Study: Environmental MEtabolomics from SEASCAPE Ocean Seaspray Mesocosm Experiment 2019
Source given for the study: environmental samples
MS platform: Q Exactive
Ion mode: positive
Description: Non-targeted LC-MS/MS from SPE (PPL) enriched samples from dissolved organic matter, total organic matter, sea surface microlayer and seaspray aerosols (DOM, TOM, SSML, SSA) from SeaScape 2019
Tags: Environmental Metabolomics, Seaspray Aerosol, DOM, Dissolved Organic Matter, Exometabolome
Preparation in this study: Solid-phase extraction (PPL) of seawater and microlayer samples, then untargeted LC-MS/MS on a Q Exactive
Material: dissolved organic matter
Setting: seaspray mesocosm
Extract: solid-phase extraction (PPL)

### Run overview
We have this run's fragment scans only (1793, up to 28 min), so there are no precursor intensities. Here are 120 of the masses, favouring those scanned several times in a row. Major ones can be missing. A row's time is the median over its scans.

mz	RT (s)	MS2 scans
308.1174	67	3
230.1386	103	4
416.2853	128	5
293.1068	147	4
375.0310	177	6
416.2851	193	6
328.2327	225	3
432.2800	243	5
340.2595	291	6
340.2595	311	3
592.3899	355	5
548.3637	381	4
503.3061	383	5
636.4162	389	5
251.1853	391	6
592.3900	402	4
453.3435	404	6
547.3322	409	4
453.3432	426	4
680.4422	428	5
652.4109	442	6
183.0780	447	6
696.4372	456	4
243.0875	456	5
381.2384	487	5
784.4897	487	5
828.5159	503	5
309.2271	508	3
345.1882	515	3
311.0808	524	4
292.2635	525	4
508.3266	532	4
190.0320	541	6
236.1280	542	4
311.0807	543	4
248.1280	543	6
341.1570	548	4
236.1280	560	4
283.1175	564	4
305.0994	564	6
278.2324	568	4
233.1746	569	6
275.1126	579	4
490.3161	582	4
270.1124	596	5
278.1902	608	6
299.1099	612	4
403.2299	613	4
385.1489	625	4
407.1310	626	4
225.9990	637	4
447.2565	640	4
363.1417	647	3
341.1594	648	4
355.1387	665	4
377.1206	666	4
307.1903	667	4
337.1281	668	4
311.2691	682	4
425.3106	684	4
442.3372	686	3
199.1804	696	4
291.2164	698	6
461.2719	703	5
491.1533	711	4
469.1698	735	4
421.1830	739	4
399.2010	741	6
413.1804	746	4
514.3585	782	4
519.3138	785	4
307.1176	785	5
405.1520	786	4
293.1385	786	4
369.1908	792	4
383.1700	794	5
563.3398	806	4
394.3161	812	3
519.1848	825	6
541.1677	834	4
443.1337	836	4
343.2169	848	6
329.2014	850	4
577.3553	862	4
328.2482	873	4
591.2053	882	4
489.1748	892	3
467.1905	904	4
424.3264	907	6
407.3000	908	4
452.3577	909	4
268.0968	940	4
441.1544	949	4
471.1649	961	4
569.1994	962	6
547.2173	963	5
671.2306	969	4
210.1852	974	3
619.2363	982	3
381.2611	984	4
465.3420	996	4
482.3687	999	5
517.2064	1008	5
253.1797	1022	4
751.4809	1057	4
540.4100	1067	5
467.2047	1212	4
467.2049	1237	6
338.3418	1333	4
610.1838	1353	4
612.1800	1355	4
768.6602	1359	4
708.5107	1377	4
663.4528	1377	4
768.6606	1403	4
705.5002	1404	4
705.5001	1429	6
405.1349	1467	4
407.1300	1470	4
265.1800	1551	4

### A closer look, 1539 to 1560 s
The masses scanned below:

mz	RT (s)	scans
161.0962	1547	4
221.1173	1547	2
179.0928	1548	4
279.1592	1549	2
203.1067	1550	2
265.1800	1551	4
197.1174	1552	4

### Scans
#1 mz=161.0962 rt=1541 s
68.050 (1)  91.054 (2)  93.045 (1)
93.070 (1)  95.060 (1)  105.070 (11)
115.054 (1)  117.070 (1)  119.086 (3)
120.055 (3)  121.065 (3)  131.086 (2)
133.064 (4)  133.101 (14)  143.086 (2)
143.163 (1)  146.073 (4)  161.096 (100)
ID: Composition C11H13O+; not identified further.
Peak formulas, by exact mass:
m/z 91.054 C7H7+
m/z 93.070 C7H9+
m/z 105.070 C8H9+
m/z 115.054 C9H7+
m/z 117.070 C9H9+
m/z 119.086 C9H11+
m/z 121.065 C8H9O+
m/z 131.086 C10H11+
m/z 133.064 C9H9O+
m/z 133.101 C10H13+
m/z 143.086 C11H11+
m/z 146.073 C10H10O+•
m/z 161.096 precursor

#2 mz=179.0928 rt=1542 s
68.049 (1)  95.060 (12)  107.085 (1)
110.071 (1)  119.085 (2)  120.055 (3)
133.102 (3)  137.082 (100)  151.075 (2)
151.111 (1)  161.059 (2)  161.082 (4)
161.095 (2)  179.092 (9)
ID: Composition C8H11N4O+; not identified further.
Peak formulas, by exact mass:
m/z 95.060 C5H7N2+
m/z 137.082 C6H9N4+
m/z 161.082 C8H9N4+
m/z 179.092 precursor

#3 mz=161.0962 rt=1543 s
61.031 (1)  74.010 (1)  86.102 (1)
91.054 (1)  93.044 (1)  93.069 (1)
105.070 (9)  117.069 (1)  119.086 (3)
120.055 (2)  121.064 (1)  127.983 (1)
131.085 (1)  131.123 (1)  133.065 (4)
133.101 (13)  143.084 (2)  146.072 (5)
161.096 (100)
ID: Composition C11H13O+; not identified further.
Peak formulas, by exact mass:
m/z 91.054 C7H7+
m/z 93.069 C7H9+
m/z 105.070 C8H9+
m/z 117.069 C9H9+
m/z 119.086 C9H11+
m/z 121.064 C8H9O+
m/z 131.085 C10H11+
m/z 133.065 C9H9O+
m/z 133.101 C10H13+
m/z 143.084 C11H11+
m/z 146.072 C10H10O+•
m/z 161.096 precursor

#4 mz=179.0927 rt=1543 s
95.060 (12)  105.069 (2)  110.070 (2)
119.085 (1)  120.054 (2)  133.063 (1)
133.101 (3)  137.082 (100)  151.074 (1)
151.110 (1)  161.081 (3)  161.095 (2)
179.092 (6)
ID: Likely formula C8H10N4O ([M+H]+, ion C8H11N4O+).
Peak formulas, by exact mass:
m/z 95.060 C5H7N2+
m/z 137.082 C6H9N4+
m/z 179.092 precursor

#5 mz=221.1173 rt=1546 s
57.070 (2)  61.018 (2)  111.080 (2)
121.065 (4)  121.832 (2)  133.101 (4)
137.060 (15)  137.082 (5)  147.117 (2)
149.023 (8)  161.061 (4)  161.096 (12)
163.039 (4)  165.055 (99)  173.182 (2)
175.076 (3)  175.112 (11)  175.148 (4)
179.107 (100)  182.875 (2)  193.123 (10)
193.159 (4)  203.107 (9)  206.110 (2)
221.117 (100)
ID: Composition C13H17O3+; not identified further.
Peak formulas, by exact mass:
m/z 133.101 C10H13+
m/z 137.060 C8H9O2+
m/z 149.023 C8H5O3+
m/z 161.096 C11H13O+
m/z 165.055 C9H9O3+
m/z 175.112 C12H15O+
m/z 179.107 C11H15O2+
m/z 203.107 C13H15O2+
m/z 221.117 precursor

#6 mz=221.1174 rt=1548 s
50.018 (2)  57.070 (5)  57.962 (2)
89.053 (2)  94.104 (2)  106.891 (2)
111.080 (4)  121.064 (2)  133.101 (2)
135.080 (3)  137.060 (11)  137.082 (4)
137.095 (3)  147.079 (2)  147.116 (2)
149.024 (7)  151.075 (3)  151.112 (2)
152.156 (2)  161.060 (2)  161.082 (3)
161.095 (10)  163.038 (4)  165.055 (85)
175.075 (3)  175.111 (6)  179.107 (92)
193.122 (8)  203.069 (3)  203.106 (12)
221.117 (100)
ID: Composition C13H17O3+; not identified further.
Peak formulas, by exact mass:
m/z 57.070 C4H9+
m/z 111.080 C7H11O+
m/z 137.060 C8H9O2+
m/z 149.024 C8H5O3+
m/z 161.095 C11H13O+
m/z 163.038 C9H7O3+
m/z 165.055 C9H9O3+
m/z 175.111 C12H15O+
m/z 179.107 C11H15O2+
m/z 193.122 C12H17O2+
m/z 203.106 C13H15O2+
m/z 221.117 precursor

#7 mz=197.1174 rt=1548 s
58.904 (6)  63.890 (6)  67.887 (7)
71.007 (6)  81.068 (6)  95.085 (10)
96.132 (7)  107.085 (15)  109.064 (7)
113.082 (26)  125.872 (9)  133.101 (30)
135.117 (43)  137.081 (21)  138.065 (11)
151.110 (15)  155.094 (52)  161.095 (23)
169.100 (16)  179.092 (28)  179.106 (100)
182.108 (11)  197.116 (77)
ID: Likely Loliolide, CC1(C)CC(O)CC2(C)OC(=O)C=C12 (C11H16O3, [M+H]+).
Peak formulas, by exact mass:
m/z 95.085 C7H11+
m/z 107.085 C8H11+
m/z 109.064 C7H9O+
m/z 133.101 C10H13+
m/z 135.117 C10H15+
m/z 161.095 C11H13O+
m/z 179.106 C11H15O2+
m/z 197.116 precursor
Possible structures for C11H16O3 [M+H]+ (probability):
Loliolide, CC1(C)CC(O)CC2(C)OC(=O)C=C12: 0.77
something else: 0.23

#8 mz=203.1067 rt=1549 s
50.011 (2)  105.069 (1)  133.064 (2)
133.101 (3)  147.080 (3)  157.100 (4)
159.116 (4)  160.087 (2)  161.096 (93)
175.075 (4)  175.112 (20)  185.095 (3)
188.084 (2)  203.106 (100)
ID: Composition C13H15O2+; not identified further.
Peak formulas, by exact mass:
m/z 157.100 C12H13+
m/z 161.096 C11H13O+
m/z 175.112 C12H15O+
m/z 203.106 precursor

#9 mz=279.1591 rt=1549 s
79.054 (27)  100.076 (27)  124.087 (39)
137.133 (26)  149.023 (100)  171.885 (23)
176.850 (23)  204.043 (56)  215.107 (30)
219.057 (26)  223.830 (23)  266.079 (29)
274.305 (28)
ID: Likely formula C16H22O4 ([M+H]+, ion C16H23O4+).

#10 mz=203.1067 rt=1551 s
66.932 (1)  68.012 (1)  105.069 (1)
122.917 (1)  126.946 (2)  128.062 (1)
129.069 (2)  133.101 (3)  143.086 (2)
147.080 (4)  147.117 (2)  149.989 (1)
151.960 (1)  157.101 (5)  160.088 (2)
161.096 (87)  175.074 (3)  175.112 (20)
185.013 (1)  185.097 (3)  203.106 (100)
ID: Composition C13H15O2+; not identified further.
Peak formulas, by exact mass:
m/z 147.080 C10H11O+
m/z 157.101 C12H13+
m/z 161.096 C11H13O+
m/z 175.112 C12H15O+
m/z 203.106 precursor

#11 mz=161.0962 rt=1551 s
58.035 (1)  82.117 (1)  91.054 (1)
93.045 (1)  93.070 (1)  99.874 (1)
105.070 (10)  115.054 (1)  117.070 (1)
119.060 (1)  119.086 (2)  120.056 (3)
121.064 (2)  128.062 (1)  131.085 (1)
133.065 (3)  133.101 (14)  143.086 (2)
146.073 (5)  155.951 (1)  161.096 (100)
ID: Composition C11H13O+; not identified further.
Peak formulas, by exact mass:
m/z 91.054 C7H7+
m/z 93.070 C7H9+
m/z 105.070 C8H9+
m/z 115.054 C9H7+
m/z 117.070 C9H9+
m/z 119.086 C9H11+
m/z 121.064 C8H9O+
m/z 131.085 C10H11+
m/z 133.065 C9H9O+
m/z 133.101 C10H13+
m/z 143.086 C11H11+
m/z 146.073 C10H10O+•
m/z 161.096 precursor

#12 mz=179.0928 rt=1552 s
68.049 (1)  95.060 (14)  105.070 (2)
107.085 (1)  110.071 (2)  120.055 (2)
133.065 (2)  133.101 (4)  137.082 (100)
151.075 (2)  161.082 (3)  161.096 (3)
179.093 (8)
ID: Composition C8H11N4O+; not identified further.
Peak formulas, by exact mass:
m/z 95.060 C5H7N2+
m/z 137.082 C6H9N4+
m/z 179.093 precursor

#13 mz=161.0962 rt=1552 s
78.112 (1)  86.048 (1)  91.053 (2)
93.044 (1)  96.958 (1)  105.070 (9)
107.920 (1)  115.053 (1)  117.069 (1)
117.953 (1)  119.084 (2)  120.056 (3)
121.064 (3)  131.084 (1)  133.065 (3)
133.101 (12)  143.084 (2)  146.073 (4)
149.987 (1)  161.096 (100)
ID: Composition C11H13O+; not identified further. A better scan would help confirm this.
Peak formulas, by exact mass:
m/z 91.053 C7H7+
m/z 105.070 C8H9+
m/z 115.053 C9H7+
m/z 117.069 C9H9+
m/z 121.064 C8H9O+
m/z 133.065 C9H9O+
m/z 133.101 C10H13+
m/z 146.073 C10H10O+•
m/z 161.096 precursor
Possible structures (probability):
2,8-dimethyl-3,4-dihydro-2H-chromen-4-ol, Cc1cccc2c1OC(C)CC2O as [M+H-H2O]+: 0.04
2,6-dimethyl-2H-chromene, Cc1ccc2c(c1)C=CC(C)O2 as [M+H]+: 0.03
2,7-dimethyl-2H-chromene, Cc1ccc2c(c1)OC(C)C=C2 as [M+H]+: 0.03
Cc1ccc2c(c1)C(O)C(C)CO2 as [M+H-H2O]+ (in silico): 0.03
something else: 0.87

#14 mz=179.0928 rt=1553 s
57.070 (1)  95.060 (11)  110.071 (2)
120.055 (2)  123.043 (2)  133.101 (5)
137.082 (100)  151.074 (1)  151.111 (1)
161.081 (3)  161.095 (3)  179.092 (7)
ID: Composition C8H11N4O+; not identified further.
Peak formulas, by exact mass:
m/z 95.060 C5H7N2+
m/z 137.082 C6H9N4+
m/z 179.092 precursor

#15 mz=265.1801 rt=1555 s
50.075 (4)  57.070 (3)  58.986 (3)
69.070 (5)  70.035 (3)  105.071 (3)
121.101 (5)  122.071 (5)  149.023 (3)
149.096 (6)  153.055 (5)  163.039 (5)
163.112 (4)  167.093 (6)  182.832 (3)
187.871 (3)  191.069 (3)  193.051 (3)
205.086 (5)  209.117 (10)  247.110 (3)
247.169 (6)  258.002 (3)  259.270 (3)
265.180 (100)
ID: Tentative composition C16H25O3+.

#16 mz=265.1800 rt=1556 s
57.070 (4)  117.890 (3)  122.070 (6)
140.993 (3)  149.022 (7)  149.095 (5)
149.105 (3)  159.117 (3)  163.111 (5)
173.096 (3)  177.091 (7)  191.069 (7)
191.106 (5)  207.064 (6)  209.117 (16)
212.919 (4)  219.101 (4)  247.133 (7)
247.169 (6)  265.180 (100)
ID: Tentative composition C16H25O3+.

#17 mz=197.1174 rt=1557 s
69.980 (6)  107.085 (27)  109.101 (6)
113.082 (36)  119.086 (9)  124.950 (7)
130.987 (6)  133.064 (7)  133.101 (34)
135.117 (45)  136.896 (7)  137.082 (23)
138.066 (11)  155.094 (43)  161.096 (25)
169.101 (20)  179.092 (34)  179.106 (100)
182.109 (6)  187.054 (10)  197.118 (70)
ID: Likely Loliolide, CC1(C)CC(O)CC2(C)OC(=O)C=C12 (C11H16O3, [M+H]+).
Peak formulas, by exact mass:
m/z 107.085 C8H11+
m/z 109.101 C8H13+
m/z 119.086 C9H11+
m/z 133.064 C9H9O+
m/z 133.101 C10H13+
m/z 135.117 C10H15+
m/z 161.096 C11H13O+
m/z 179.106 C11H15O2+
m/z 197.118 precursor
Possible structures for C11H16O3 [M+H]+ (probability):
Loliolide, CC1(C)CC(O)CC2(C)OC(=O)C=C12: 0.78
something else: 0.22

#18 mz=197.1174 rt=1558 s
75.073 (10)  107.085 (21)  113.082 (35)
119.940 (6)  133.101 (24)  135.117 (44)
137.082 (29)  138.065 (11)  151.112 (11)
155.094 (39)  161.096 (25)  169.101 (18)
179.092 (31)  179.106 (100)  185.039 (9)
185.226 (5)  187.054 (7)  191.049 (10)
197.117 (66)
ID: Likely Loliolide, CC1(C)CC(O)CC2(C)OC(=O)C=C12 (C11H16O3, [M+H]+).
Peak formulas, by exact mass:
m/z 107.085 C8H11+
m/z 133.101 C10H13+
m/z 135.117 C10H15+
m/z 151.112 C10H15O+
m/z 161.096 C11H13O+
m/z 179.106 C11H15O2+
m/z 197.117 precursor
Possible structures for C11H16O3 [M+H]+ (probability):
Loliolide, CC1(C)CC(O)CC2(C)OC(=O)C=C12: 0.78
something else: 0.22

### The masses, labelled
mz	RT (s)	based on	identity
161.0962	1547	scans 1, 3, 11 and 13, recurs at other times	C11H13O+ (perhaps background, or a peak's tail)
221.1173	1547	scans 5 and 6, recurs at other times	C13H17O3+ (perhaps background, or a peak's tail)
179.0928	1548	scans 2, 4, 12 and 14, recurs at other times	probably C8H10N4O [M+H]+ (perhaps background, or a peak's tail)
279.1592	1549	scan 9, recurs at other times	probably C16H22O4 [M+H]+ (perhaps background, or a peak's tail)
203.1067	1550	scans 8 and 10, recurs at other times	C13H15O2+ (perhaps background, or a peak's tail)
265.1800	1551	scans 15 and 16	tentatively C16H25O3+
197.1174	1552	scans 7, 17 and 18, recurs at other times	likely Loliolide, C11H16O3 [M+H]+ (perhaps background, or a peak's tail)